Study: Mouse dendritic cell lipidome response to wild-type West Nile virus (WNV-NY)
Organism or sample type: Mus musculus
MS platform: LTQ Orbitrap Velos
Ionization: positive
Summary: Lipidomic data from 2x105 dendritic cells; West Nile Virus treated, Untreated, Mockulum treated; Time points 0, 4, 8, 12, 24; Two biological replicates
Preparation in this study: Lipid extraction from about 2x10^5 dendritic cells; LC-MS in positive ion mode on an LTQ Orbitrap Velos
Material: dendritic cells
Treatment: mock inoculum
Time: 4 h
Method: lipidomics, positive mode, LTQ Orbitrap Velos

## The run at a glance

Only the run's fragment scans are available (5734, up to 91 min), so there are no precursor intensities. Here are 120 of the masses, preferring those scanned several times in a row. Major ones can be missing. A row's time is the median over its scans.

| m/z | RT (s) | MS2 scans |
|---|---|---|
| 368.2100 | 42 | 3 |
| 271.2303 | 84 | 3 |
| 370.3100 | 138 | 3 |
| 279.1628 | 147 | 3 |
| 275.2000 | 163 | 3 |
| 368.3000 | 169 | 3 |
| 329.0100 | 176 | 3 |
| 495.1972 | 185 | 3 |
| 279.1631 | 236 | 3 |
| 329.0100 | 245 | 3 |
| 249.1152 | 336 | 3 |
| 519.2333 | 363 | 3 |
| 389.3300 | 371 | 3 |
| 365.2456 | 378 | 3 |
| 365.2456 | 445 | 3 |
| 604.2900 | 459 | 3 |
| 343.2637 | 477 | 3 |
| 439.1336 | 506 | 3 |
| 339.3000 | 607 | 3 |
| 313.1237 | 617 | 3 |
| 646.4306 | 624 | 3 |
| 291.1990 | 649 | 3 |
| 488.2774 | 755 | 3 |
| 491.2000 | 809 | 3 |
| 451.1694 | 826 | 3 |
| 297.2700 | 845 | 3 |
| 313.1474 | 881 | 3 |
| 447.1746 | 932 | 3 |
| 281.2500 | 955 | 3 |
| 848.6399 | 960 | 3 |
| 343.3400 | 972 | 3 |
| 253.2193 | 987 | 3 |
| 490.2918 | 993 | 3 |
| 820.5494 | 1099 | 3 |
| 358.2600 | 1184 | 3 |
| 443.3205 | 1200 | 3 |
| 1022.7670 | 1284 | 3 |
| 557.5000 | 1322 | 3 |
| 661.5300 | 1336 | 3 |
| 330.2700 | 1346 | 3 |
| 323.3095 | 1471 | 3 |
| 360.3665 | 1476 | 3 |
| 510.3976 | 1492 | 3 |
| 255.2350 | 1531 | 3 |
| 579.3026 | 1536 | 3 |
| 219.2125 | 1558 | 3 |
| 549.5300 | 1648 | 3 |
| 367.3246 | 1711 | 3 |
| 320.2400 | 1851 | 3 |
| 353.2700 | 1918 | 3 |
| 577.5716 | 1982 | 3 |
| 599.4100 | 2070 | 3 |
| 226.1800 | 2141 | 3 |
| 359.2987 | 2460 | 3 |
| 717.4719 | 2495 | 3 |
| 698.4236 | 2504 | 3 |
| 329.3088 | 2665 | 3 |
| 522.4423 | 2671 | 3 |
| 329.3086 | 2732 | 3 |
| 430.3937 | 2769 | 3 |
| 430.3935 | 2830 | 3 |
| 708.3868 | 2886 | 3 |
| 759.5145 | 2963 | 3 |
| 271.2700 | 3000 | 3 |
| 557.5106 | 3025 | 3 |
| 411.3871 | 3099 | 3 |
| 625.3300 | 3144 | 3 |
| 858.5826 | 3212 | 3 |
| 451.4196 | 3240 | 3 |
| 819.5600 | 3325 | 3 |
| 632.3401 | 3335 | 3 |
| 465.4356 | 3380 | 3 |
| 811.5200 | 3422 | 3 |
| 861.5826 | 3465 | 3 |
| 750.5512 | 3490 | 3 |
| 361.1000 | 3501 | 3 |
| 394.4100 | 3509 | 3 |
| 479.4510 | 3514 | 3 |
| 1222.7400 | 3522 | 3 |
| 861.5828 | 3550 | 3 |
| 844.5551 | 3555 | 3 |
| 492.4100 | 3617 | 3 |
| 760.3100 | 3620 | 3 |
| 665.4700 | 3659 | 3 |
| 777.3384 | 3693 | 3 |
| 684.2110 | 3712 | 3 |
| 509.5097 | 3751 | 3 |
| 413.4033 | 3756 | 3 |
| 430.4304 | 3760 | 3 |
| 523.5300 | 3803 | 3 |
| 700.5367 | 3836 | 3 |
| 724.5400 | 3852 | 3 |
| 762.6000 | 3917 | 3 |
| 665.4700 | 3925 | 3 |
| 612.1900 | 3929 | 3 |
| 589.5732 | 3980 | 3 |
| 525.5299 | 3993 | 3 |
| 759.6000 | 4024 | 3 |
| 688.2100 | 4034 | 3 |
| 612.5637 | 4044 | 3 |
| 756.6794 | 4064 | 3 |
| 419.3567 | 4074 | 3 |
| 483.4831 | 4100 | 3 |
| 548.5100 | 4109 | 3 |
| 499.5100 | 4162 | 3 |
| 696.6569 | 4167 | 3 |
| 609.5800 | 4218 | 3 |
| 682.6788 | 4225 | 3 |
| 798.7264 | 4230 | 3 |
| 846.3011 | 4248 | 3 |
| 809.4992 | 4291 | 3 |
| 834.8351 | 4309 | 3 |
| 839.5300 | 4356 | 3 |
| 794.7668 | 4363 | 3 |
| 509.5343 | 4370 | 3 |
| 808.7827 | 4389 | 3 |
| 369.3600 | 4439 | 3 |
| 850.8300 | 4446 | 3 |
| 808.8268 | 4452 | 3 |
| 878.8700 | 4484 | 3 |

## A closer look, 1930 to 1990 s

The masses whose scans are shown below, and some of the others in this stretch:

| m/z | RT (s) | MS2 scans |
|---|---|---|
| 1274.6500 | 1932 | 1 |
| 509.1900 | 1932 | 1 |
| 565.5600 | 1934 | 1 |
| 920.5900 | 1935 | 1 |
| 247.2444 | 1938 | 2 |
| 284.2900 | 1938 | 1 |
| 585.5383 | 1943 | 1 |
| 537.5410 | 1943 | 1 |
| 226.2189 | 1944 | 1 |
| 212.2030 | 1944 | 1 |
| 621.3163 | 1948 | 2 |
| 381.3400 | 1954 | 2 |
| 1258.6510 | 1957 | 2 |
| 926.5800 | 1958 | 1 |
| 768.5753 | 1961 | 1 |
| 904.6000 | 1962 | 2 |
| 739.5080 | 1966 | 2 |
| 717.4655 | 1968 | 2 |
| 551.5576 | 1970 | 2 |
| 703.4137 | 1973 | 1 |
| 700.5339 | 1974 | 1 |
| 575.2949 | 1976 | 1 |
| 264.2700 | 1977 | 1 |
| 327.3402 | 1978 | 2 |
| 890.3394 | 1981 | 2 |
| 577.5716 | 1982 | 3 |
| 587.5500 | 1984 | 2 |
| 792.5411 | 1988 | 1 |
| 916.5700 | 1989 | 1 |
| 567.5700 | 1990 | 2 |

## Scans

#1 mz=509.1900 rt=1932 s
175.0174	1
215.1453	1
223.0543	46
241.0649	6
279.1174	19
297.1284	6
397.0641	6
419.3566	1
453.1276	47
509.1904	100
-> Reads as metal adduct ion. Estimated probability 0.66.

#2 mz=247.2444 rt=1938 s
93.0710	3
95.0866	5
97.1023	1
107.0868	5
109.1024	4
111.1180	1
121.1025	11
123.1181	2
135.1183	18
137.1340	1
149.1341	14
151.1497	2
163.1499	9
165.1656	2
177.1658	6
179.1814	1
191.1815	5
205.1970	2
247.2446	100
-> The ion is C18H31+. Estimated probability 1.00.
Peak formulas, by exact mass: m/z 247.2446 C18H31+ precursor | m/z 205.1970 C15H25+ (C3H6 lost) | m/z 191.1815 C14H23+ (C4H8 lost) | m/z 179.1814 C13H23+ (C5H8 lost) | m/z 177.1658 C13H21+ (C5H10 lost) | m/z 165.1656 C12H21+ (C6H10 lost) | m/z 163.1499 C12H19+ (C6H12 lost) | m/z 151.1497 C11H19+ (C7H12 lost) | m/z 149.1341 C11H17+ (C7H14 lost) | m/z 137.1340 C10H17+ | m/z 135.1183 C10H15+ | m/z 123.1181 C9H15+ | m/z 121.1025 C9H13+ | m/z 109.1024 C8H13+ | m/z 107.0868 C8H11+ | m/z 97.1023 C7H13+ | m/z 95.0866 C7H11+ | m/z 93.0710 C7H9+

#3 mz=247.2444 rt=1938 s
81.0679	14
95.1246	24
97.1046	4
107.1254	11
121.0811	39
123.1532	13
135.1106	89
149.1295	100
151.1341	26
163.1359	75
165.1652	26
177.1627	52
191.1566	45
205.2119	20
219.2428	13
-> The ion is C18H31+. A better scan would help confirm this. Some main peaks are unassigned, so the spectrum may be mixed.

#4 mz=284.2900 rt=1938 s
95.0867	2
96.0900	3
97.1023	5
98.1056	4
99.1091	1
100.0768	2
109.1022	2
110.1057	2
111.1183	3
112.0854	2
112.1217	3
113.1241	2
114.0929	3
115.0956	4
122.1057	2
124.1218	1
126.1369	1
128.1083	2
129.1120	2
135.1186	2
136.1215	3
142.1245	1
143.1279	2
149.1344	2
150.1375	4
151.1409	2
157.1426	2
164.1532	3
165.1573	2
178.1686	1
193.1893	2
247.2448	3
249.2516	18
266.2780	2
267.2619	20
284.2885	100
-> Formula: undetermined. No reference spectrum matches.

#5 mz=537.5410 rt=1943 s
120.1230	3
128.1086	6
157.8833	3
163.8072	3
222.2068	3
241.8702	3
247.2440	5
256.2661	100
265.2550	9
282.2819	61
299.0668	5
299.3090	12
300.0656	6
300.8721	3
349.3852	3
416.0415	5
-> Likely formula C34H68N2O2 ([M+H]+, ion C34H69N2O2+). Estimated probability 0.82.
Possible structures for C34H65NO2 [M+NH4]+ (probability): N-hexadecanoyloctadec-9-enamide, CCCCCCCCC=CCCCCCCCC(=O)NC(=O)CCCCCCCCCCCCCCC, p=0.15 | something else, p=0.85
Peak formulas, by exact mass: m/z 299.3090 C18H39N2O+ | m/z 282.2819 C18H36NO+ | m/z 265.2550 C18H33O+ | m/z 256.2661 C16H34NO+ | m/z 247.2440 C18H31+ | m/z 128.1086 C7H14NO+

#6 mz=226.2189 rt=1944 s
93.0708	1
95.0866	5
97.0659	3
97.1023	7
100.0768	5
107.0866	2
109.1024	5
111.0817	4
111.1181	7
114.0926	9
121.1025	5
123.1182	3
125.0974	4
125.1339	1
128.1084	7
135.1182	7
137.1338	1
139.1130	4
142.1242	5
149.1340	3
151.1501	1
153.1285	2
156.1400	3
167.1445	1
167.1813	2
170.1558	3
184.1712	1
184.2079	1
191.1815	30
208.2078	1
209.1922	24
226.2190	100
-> The ion is C14H28NO+. Estimated probability 0.92.
Peak formulas, by exact mass: m/z 226.2190 C14H28NO+ precursor | m/z 209.1922 C14H25O+ (NH3 lost) | m/z 191.1815 C14H23+ (H2O + NH3 lost) | m/z 170.1558 C10H20NO+ (C4H8 lost) | m/z 167.1813 C12H23+ (C2H5NO lost) | m/z 156.1400 C9H18NO+ (C5H10 lost) | m/z 153.1285 C10H17O+ (C4H11N lost) | m/z 149.1340 C11H17+ | m/z 142.1242 C8H16NO+ (C6H12 lost) | m/z 139.1130 C9H15O+ (C5H13N lost) | m/z 128.1084 C7H14NO+ (C7H14 lost) | m/z 125.1339 C9H17+ | m/z 125.0974 C8H13O+ | m/z 123.1182 C9H15+ | m/z 121.1025 C9H13+ | m/z 114.0926 C6H12NO+ | m/z 111.1181 C8H15+ | m/z 111.0817 C7H11O+ | m/z 109.1024 C8H13+ | m/z 107.0866 C8H11+ | m/z 100.0768 C5H10NO+ | m/z 97.1023 C7H13+ | m/z 97.0659 C6H9O+ | m/z 95.0866 C7H11+

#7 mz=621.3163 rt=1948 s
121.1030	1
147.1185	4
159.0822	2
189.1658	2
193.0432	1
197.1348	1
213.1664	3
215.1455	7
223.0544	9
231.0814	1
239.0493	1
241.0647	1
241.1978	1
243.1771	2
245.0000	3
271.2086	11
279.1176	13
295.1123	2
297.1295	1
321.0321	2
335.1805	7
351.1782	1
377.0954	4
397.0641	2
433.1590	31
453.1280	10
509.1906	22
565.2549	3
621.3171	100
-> Likely formula C33H50O7P2 ([M+H]+, ion C33H51O7P2+). Estimated probability 0.96.
Peak formulas, by exact mass: m/z 621.3171 C33H51O7P2+ precursor | m/z 565.2549 C29H43O7P2+ (C4H8 lost) | m/z 509.1906 C25H35O7P2+ | m/z 453.1280 C21H27O7P2+ | m/z 433.1590 C19H31O7P2+ | m/z 397.0641 C17H19O7P2+ | m/z 377.0954 C15H23O7P2+ | m/z 321.0321 C11H15O7P2+ | m/z 279.1176 C15H20O3P+ | m/z 271.2086 C19H27O+ | m/z 245.0000 C5H11O7P2+ | m/z 243.1771 C17H23O+ | m/z 223.0544 C11H12O3P+ | m/z 215.1455 C15H19O+ | m/z 213.1664 C16H21+ | m/z 189.1658 C14H21+ | m/z 159.0822 C11H11O+ | m/z 147.1185 C11H15+

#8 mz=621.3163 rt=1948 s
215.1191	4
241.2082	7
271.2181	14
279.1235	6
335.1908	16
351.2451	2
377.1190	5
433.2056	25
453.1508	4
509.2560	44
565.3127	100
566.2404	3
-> The ion is C33H51O7P2+. A better scan would help confirm this.

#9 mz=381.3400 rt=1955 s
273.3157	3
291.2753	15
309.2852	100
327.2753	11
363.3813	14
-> The ion is C24H45O3+. A better scan would help confirm this. Some main peaks are unassigned, so the spectrum may be mixed.

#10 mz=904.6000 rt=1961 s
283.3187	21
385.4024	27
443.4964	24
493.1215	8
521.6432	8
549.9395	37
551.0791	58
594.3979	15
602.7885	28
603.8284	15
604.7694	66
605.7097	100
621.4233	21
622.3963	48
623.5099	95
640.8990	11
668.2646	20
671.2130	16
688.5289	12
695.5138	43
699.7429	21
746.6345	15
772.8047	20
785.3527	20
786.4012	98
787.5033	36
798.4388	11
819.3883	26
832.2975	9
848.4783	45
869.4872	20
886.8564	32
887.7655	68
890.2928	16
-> Tentative composition C47H87NO13P+.

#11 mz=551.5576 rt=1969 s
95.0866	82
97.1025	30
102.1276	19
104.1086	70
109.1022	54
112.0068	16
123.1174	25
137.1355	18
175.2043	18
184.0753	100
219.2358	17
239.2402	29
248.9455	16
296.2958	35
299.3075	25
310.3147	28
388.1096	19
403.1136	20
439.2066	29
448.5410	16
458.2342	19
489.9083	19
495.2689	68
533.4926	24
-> Fragments with one fitting formula: 109.1022 C8H13+, 104.1086 C5H14NO+, 97.1025 C7H13+, 95.0866 C7H11+. Commonly read as 104.1086 (choline), though other structures fit. Formula: undetermined. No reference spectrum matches.

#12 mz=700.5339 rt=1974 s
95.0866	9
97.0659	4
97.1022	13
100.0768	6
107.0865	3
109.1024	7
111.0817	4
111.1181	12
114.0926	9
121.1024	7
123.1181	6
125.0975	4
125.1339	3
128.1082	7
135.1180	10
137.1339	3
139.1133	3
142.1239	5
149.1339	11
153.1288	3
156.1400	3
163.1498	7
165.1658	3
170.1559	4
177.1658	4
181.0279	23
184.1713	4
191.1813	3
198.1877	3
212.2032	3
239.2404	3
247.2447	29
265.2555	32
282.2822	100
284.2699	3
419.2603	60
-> Tentative formulas, best first: C39H75NO7P+ 0.64. If right, neutral C39H74NO7P, [M+H]+. Under C39H75NO7P+: assigned product ions: 419.2603 C21H40O6P+, 282.2822 C18H36NO+, 265.2555 C18H33O+, 247.2447 C18H31+, 181.0279 C5H10O5P+, 170.1559 C10H20NO+, 163.1498 C12H19+, 149.1339 C11H17+, 142.1239 C8H16NO+, 135.1180 C10H15+, 128.1082 C7H14NO+, 125.0975 C8H13O+, 123.1181 C9H15+, 121.1024 C9H13+, 114.0926 C6H12NO+, 111.1181 C8H15+, 111.0817 C7H11O+, 109.1024 C8H13+, 100.0768 C5H10NO+, 97.1022 C7H13+, 95.0866 C7H11+. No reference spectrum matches.

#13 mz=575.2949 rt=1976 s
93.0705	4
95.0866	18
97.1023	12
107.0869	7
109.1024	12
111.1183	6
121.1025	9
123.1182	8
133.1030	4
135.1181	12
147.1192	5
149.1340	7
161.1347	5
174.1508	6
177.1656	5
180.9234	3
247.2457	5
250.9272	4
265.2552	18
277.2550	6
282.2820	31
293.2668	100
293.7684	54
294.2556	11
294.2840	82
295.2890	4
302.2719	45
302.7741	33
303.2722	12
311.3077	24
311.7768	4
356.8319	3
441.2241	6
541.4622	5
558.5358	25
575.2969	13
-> Fragments with one fitting formula: 149.1340 C11H17+, 135.1181 C10H15+, 123.1182 C9H15+, 121.1025 C9H13+, 111.1183 C8H15+, 109.1024 C8H13+, 107.0869 C8H11+, 97.1023 C7H13+, 95.0866 C7H11+. Formula: undetermined. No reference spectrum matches.

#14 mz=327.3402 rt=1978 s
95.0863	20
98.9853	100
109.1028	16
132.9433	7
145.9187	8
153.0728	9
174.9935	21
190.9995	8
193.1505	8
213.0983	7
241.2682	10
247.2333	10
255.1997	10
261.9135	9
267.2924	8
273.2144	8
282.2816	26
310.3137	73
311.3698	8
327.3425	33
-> Likely formula C20H42N2O ([M+H]+, ion C20H43N2O+).

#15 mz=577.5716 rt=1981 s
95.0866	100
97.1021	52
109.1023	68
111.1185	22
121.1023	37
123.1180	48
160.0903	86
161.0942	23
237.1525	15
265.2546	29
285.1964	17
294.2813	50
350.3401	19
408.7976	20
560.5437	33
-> Formula C37H72N2O2 ([M+H]+), rings plus double bonds: 3. No structure assigned.
Peak formulas, by exact mass: m/z 560.5437 C37H70NO2+ (NH3 lost) | m/z 294.2813 C19H36NO+ | m/z 265.2546 C18H33O+ | m/z 160.0903 C11H12O+• | m/z 123.1180 C9H15+ | m/z 121.1023 C9H13+ | m/z 111.1185 C8H15+ | m/z 109.1023 C8H13+ | m/z 97.1021 C7H13+ | m/z 95.0866 C7H11+

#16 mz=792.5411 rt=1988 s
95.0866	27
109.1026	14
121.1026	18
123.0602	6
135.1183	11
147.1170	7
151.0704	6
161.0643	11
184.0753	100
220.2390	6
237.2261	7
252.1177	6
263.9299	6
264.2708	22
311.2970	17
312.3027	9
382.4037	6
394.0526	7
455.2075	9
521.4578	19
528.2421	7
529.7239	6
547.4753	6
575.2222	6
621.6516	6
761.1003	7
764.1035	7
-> Fragments with one fitting formula: 135.1183 C10H15+, 121.1026 C9H13+, 109.1026 C8H13+, 95.0866 C7H11+. Formula: undetermined. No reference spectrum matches.

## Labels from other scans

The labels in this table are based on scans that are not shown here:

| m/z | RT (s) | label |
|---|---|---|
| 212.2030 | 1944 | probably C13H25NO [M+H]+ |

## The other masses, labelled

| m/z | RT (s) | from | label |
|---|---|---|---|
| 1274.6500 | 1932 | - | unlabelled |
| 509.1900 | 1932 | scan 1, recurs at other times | probably a metal adduct ion (perhaps background, or a peak's tail) |
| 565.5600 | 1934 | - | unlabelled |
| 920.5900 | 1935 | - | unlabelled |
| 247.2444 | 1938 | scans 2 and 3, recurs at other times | C18H31+ (perhaps background, or a peak's tail) |
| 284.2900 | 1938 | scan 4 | unlabelled |
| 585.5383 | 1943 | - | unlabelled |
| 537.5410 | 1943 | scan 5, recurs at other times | probably C34H68N2O2 [M+H]+ (perhaps background, or a peak's tail) |
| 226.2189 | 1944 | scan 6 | C14H28NO+ |
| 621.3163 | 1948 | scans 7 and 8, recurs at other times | probably C33H50O7P2 [M+H]+ (perhaps background, or a peak's tail) |
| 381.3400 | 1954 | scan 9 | probably C24H45O3+ (the spectrum may be mixed) |
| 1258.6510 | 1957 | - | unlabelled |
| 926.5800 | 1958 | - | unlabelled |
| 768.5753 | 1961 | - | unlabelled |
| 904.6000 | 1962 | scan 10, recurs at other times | tentatively C47H87NO13P+ (perhaps background, or a peak's tail) |
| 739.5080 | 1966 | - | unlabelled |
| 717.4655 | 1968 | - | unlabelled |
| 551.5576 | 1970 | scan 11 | unlabelled |
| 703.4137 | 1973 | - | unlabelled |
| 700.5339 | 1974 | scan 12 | unlabelled |
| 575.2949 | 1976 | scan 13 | unlabelled |
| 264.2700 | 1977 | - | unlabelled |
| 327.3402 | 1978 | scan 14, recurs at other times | probably C20H42N2O [M+H]+ (perhaps background, or a peak's tail) |
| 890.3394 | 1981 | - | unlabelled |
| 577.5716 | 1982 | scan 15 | probably C37H72N2O2 [M+H]+ |
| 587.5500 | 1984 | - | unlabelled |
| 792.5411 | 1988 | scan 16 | unlabelled |
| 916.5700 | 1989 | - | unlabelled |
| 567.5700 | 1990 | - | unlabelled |